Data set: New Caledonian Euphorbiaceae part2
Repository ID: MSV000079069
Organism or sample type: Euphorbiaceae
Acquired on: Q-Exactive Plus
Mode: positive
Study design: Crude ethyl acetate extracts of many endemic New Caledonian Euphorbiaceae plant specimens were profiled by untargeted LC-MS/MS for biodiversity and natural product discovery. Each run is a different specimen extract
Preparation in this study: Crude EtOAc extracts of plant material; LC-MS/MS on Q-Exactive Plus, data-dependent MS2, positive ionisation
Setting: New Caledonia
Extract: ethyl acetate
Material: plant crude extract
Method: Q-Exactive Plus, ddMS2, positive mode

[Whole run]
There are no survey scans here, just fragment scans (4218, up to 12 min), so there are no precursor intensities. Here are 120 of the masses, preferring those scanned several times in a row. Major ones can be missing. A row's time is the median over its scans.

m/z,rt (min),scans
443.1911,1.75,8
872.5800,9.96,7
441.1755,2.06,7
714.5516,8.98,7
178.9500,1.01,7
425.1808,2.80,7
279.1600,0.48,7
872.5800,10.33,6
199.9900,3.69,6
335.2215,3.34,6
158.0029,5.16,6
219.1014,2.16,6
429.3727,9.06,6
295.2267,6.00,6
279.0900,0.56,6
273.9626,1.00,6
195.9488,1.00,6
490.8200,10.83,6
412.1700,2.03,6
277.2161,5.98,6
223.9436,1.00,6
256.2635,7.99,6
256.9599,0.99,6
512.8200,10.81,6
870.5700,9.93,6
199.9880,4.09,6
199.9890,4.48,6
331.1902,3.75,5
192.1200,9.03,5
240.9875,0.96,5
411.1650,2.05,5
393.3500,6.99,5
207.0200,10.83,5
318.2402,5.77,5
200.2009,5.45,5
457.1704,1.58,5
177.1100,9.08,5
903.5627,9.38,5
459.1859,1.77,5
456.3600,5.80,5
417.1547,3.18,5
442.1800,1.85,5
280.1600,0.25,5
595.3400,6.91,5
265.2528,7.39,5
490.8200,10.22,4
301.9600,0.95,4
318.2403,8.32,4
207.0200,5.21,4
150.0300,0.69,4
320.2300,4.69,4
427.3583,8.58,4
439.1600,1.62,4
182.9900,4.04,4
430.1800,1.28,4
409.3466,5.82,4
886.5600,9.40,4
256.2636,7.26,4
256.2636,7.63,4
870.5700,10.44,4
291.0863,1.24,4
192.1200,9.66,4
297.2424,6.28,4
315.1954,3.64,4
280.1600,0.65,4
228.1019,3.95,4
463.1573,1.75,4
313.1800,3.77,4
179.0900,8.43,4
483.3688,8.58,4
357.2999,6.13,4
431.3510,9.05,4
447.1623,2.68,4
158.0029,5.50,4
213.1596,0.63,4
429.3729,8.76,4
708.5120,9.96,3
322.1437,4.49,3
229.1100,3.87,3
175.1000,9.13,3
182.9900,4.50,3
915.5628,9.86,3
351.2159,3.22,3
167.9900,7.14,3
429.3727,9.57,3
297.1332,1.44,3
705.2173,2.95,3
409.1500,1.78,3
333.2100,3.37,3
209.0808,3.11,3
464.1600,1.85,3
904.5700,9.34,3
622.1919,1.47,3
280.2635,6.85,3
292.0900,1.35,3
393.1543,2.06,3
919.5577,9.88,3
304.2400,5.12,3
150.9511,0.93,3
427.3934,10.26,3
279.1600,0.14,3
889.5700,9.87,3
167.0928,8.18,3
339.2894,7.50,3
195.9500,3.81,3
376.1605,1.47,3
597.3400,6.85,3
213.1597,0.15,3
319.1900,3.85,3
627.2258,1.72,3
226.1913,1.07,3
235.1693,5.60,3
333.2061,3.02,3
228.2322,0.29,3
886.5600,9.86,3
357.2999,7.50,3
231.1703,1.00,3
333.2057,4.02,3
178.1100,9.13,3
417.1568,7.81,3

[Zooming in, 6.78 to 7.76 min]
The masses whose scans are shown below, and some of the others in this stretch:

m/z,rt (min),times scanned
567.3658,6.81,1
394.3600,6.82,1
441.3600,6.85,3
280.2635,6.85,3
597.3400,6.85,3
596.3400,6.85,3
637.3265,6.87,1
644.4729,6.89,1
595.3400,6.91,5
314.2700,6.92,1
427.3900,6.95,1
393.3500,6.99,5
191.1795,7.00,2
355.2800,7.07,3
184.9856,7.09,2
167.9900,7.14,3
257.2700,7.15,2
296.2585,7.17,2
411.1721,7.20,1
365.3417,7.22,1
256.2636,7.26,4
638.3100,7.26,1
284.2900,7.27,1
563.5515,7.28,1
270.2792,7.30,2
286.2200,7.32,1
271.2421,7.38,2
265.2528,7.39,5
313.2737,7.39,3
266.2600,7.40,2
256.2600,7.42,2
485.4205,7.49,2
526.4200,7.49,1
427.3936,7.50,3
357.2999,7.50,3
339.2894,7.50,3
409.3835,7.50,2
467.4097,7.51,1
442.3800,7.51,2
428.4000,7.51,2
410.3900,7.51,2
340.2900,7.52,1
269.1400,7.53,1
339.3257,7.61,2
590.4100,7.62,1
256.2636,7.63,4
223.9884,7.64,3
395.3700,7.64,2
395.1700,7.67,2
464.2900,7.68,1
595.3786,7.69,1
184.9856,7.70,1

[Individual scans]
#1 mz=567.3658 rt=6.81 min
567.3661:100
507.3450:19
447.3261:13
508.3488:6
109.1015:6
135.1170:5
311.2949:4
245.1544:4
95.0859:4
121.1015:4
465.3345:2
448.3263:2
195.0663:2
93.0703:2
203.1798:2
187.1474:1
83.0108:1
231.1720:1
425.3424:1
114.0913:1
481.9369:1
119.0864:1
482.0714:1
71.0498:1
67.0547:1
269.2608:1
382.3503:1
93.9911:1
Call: Low-mass fragments fit 135.1170 C10H15+, 121.1015 C9H13+, 114.0913 C6H12NO+, 109.1015 C8H13+, 95.0859 C7H11+, 93.0703 C7H9+, 67.0547 C5H7+.

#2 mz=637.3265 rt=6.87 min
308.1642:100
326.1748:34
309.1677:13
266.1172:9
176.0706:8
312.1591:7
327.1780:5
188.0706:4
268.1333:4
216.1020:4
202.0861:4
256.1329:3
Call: No confident match or formula.

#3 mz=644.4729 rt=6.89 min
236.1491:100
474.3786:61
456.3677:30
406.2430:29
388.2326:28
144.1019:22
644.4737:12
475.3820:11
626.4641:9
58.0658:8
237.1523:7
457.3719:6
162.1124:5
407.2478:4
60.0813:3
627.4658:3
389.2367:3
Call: Low-mass fragments fit 162.1124 C7H16NO3+, 144.1019 C7H14NO2+.

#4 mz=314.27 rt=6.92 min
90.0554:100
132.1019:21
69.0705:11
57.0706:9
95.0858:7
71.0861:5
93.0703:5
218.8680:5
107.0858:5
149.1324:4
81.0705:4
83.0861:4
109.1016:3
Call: [M+H]+ of C18H35NO3; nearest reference CCCCCCCCCCCCCCC(=O)NC(C)C(=O)O, or a close isomer. The spectrum does not place double bonds or branches.
Fragment ions:
- 57.0706 = C4H9+
- 69.0705 = C5H9+
- 71.0861 = C5H11+
- 81.0705 = C6H9+
- 83.0861 = C6H11+
- 90.0554 = C3H8NO2+
- 95.0858 = C7H11+
- 109.1016 = C8H13+

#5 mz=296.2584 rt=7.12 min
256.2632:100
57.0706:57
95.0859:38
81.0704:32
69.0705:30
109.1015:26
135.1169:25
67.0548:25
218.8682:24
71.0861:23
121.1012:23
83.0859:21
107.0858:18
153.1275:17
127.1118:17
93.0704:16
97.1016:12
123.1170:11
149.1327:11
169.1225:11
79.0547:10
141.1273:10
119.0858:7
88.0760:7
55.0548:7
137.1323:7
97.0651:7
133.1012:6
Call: Low-mass fragments fit 169.1225 C10H17O2+, 153.1275 C10H17O+, 149.1327 C11H17+, 141.1273 C9H17O+, 137.1323 C10H17+, 135.1169 C10H15+, 127.1118 C8H15O+, 123.1170 C9H15+, 121.1012 C9H13+, 109.1015 C8H13+, 107.0858 C8H11+, 97.1016 C7H13+, 97.0651 C6H9O+, 95.0859 C7H11+, 93.0704 C7H9+, 88.0760 C4H10NO+, 83.0859 C6H11+, 81.0704 C6H9+, 79.0547 C6H7+, 71.0861 C5H11+, 67.0548 C5H7+.

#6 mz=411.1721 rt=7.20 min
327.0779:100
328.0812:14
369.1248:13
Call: C24H27O4P, [M+H]+: Bis(2-isopropylphenyl) phenyl phosphate or an isomer (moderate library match). CC(C)c1ccccc1OP(=O)(Oc1ccccc1)Oc1ccccc1C(C)C.
Fragment ions:
- 327.0779 = C18H16O4P+ loss of C6H12
- 369.1248 = C21H22O4P+ loss of C3H6

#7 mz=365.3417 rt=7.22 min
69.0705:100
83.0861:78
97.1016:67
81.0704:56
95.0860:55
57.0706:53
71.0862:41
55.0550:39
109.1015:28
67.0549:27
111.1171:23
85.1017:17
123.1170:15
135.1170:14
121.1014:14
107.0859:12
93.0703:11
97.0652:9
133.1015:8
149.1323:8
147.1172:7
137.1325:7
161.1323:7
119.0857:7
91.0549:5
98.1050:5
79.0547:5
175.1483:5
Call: Low-mass fragments fit 161.1323 C12H17+, 149.1323 C11H17+, 147.1172 C11H15+, 137.1325 C10H17+, 135.1170 C10H15+, 133.1015 C10H13+, 123.1170 C9H15+, 121.1014 C9H13+, 119.0857 C9H11+, 111.1171 C8H15+, 109.1015 C8H13+, 107.0859 C8H11+, 97.1016 C7H13+, 97.0652 C6H9O+, 95.0860 C7H11+, 93.0703 C7H9+, 85.1017 C6H13+, 83.0861 C6H11+, 81.0704 C6H9+.

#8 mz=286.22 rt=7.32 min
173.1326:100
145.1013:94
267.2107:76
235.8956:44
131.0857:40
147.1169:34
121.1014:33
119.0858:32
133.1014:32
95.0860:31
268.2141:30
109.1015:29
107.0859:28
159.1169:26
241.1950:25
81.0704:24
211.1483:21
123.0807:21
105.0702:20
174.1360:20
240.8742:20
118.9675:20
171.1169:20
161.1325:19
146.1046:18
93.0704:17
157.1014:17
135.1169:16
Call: Low-mass fragments fit 109.1015 C8H13+, 95.0860 C7H11+, 81.0704 C6H9+.

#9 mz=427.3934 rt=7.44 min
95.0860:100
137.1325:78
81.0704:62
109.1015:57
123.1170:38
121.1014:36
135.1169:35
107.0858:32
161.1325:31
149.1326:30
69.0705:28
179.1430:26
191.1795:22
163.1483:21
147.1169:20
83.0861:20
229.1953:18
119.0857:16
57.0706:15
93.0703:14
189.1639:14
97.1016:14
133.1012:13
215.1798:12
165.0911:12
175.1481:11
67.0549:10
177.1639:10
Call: Tentative: lanosterol (C30H50O, [M+H]+), CC(C)=CCCC(C)C1CCC2(C)C3=C(CCC12C)C1(C)CCC(O)C(C)(C)C1CC3, or a close isomer. Compound class: Lipids and lipid-like molecules / Prenol lipids.
Fragment ions:
- 69.0705 = C5H9+
- 81.0704 = C6H9+
- 93.0703 = C7H9+
- 95.0860 = C7H11+
- 107.0858 = C8H11+
- 109.1015 = C8H13+
- 121.1014 = C9H13+
- 123.1170 = C9H15+
- 133.1012 = C10H13+
- 135.1169 = C10H15+
- 137.1325 = C10H17+
- 147.1169 = C11H15+
- 149.1326 = C11H17+
- 161.1325 = C12H17+
- 191.1795 = C14H23+

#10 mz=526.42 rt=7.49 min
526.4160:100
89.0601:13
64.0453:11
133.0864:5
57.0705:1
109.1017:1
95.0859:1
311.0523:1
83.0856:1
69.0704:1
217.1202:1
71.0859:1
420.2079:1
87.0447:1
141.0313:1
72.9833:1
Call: Low-mass fragments fit 133.0864 C6H13O3+, 109.1017 C8H13+, 95.0859 C7H11+, 89.0601 C4H9O2+, 83.0856 C6H11+, 71.0859 C5H11+, 69.0704 C5H9+.

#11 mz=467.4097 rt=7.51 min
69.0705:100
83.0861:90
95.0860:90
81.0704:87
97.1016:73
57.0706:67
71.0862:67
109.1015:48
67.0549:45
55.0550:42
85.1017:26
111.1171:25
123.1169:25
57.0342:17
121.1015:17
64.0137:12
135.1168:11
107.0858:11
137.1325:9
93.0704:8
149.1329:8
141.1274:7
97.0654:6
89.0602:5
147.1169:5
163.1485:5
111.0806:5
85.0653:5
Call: Low-mass fragments fit 149.1329 C11H17+, 147.1169 C11H15+, 141.1274 C9H17O+, 137.1325 C10H17+, 135.1168 C10H15+, 123.1169 C9H15+, 121.1015 C9H13+, 111.1171 C8H15+, 109.1015 C8H13+, 107.0858 C8H11+, 97.1016 C7H13+, 97.0654 C6H9O+, 95.0860 C7H11+, 93.0704 C7H9+, 89.0602 C4H9O2+, 85.1017 C6H13+, 83.0861 C6H11+, 81.0704 C6H9+.

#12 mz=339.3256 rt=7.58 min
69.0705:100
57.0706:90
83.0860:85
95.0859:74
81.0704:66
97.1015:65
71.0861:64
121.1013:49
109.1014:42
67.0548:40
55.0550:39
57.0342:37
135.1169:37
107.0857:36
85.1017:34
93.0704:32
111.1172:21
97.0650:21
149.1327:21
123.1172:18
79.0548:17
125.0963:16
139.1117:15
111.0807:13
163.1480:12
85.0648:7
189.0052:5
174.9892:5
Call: [M+H]+ of FA 22:1, C22H42O2; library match, given at the level the spectrum supports. The chain is known only by its carbons and double bonds.
Fragment ions:
- 55.0550 = C4H7+
- 57.0342 = C3H5O+
- 57.0706 = C4H9+
- 67.0548 = C5H7+
- 69.0705 = C5H9+
- 71.0861 = C5H11+
- 79.0548 = C6H7+
- 81.0704 = C6H9+
- 83.0860 = C6H11+
- 85.0648 = C5H9O+
- 85.1017 = C6H13+
- 93.0704 = C7H9+
- 95.0859 = C7H11+
- 97.0650 = C6H9O+
- 97.1015 = C7H13+
- 107.0857 = C8H11+
- 109.1014 = C8H13+
- 111.0807 = C7H11O+
- 111.1172 = C8H15+
- 121.1013 = C9H13+
- 123.1172 = C9H15+
- 125.0963 = C8H13O+
- 135.1169 = C10H15+
- 139.1117 = C9H15O+
- 149.1327 = C11H17+
- 163.1480 = C12H19+

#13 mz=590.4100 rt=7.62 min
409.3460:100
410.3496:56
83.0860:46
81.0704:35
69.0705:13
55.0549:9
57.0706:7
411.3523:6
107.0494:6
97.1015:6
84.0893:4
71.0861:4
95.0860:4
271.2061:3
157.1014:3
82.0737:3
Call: Low-mass fragments fit 107.0494 C7H7O+, 97.1015 C7H13+, 83.0860 C6H11+, 81.0704 C6H9+, 69.0705 C5H9+.

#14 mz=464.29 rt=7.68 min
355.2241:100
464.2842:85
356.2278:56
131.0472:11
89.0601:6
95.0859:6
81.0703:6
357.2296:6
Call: Low-mass fragments fit 95.0859 C7H11+, 89.0601 C4H9O2+, 81.0703 C6H9+.

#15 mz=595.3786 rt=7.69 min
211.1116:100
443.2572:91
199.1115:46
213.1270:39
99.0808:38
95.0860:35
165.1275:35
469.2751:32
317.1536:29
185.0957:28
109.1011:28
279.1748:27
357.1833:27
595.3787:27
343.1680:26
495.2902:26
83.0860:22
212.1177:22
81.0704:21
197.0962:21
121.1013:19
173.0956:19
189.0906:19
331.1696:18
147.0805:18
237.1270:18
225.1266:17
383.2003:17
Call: Low-mass fragments fit 165.1275 C11H17O+, 121.1013 C9H13+, 109.1011 C8H13+, 99.0808 C6H11O+, 95.0860 C7H11+, 83.0860 C6H11+, 81.0704 C6H9+.

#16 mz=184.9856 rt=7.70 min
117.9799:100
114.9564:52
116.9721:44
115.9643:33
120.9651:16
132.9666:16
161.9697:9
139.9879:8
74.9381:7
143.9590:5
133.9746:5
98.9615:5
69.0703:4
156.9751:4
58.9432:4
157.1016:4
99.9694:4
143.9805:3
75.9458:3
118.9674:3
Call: Likely inorganic or metal-containing ion.

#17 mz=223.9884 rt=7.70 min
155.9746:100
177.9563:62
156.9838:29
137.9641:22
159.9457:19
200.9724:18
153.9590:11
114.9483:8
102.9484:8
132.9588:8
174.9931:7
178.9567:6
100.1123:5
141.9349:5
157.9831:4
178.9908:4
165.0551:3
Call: Likely inorganic or metal-containing ion.

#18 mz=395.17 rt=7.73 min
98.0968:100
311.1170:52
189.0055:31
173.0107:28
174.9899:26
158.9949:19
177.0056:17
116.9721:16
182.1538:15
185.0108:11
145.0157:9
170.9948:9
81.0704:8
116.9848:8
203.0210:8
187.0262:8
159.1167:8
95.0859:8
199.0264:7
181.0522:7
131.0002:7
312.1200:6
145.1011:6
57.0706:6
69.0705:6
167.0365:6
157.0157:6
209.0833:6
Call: Low-mass fragments fit 159.1167 C12H15+, 145.1011 C11H13+, 98.0968 C6H12N+, 95.0859 C7H11+, 81.0704 C6H9+.

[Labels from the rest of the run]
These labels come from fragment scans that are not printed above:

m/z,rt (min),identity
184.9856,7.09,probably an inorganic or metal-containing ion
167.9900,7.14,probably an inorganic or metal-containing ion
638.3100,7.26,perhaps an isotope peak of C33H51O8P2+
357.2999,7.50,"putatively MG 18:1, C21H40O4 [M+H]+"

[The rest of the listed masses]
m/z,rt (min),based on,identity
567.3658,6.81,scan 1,not assigned
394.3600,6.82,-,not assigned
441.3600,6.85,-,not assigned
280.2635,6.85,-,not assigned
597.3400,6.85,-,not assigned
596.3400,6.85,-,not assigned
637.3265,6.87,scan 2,not assigned
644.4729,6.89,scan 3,not assigned
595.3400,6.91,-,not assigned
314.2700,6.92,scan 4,"tentatively CCCCCCCCCCCCCCC(=O)NC(C)C(=O)O or an isomer, C18H35NO3 [M+H]+"
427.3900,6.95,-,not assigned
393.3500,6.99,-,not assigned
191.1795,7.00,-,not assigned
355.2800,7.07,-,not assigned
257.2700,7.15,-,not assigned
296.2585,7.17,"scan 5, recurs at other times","not assigned (perhaps background, or a peak's tail)"
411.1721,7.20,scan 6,"tentatively Bis(2-isopropylphenyl) phenyl phosphate or an isomer, C24H27O4P [M+H]+, usually a lab contaminant"
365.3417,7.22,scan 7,not assigned
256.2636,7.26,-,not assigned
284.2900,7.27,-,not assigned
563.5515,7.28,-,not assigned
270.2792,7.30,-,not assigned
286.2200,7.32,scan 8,not assigned
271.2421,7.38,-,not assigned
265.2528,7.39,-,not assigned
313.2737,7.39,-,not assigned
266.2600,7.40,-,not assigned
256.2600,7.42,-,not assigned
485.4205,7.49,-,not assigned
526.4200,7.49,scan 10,not assigned
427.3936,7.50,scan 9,"tentatively lanosterol or an isomer, C30H50O [M+H]+"
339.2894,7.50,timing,probably [M+H-H2O]+ of the molecule that gives 357.2999 (putatively MG 18:1)
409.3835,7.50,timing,probably [M+H-H2O]+ of the molecule that gives 427.3936 (tentatively lanosterol or an isomer)
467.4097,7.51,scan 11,not assigned
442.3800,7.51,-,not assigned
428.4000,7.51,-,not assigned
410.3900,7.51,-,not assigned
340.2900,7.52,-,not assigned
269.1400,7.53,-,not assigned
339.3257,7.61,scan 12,"putatively FA 22:1, C22H42O2 [M+H]+"
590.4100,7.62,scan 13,not assigned
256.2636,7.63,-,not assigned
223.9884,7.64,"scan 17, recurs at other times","probably an inorganic or metal-containing ion (perhaps background, or a peak's tail)"
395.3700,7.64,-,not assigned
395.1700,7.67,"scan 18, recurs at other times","not assigned (perhaps background, or a peak's tail)"
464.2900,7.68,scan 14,not assigned
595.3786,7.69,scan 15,not assigned
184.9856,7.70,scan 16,probably an inorganic or metal-containing ion

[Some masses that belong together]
- At 7.50 min, 2 masses probably come from one molecule, tentatively lanosterol or an isomer (C30H50O): 427.3936 [M+H]+ and 409.3835 [M+H-H2O]+.
- At 7.50 min, 2 masses probably come from one molecule, putatively MG 18:1 (C21H40O4): 357.2999 [M+H]+ and 339.2894 [M+H-H2O]+.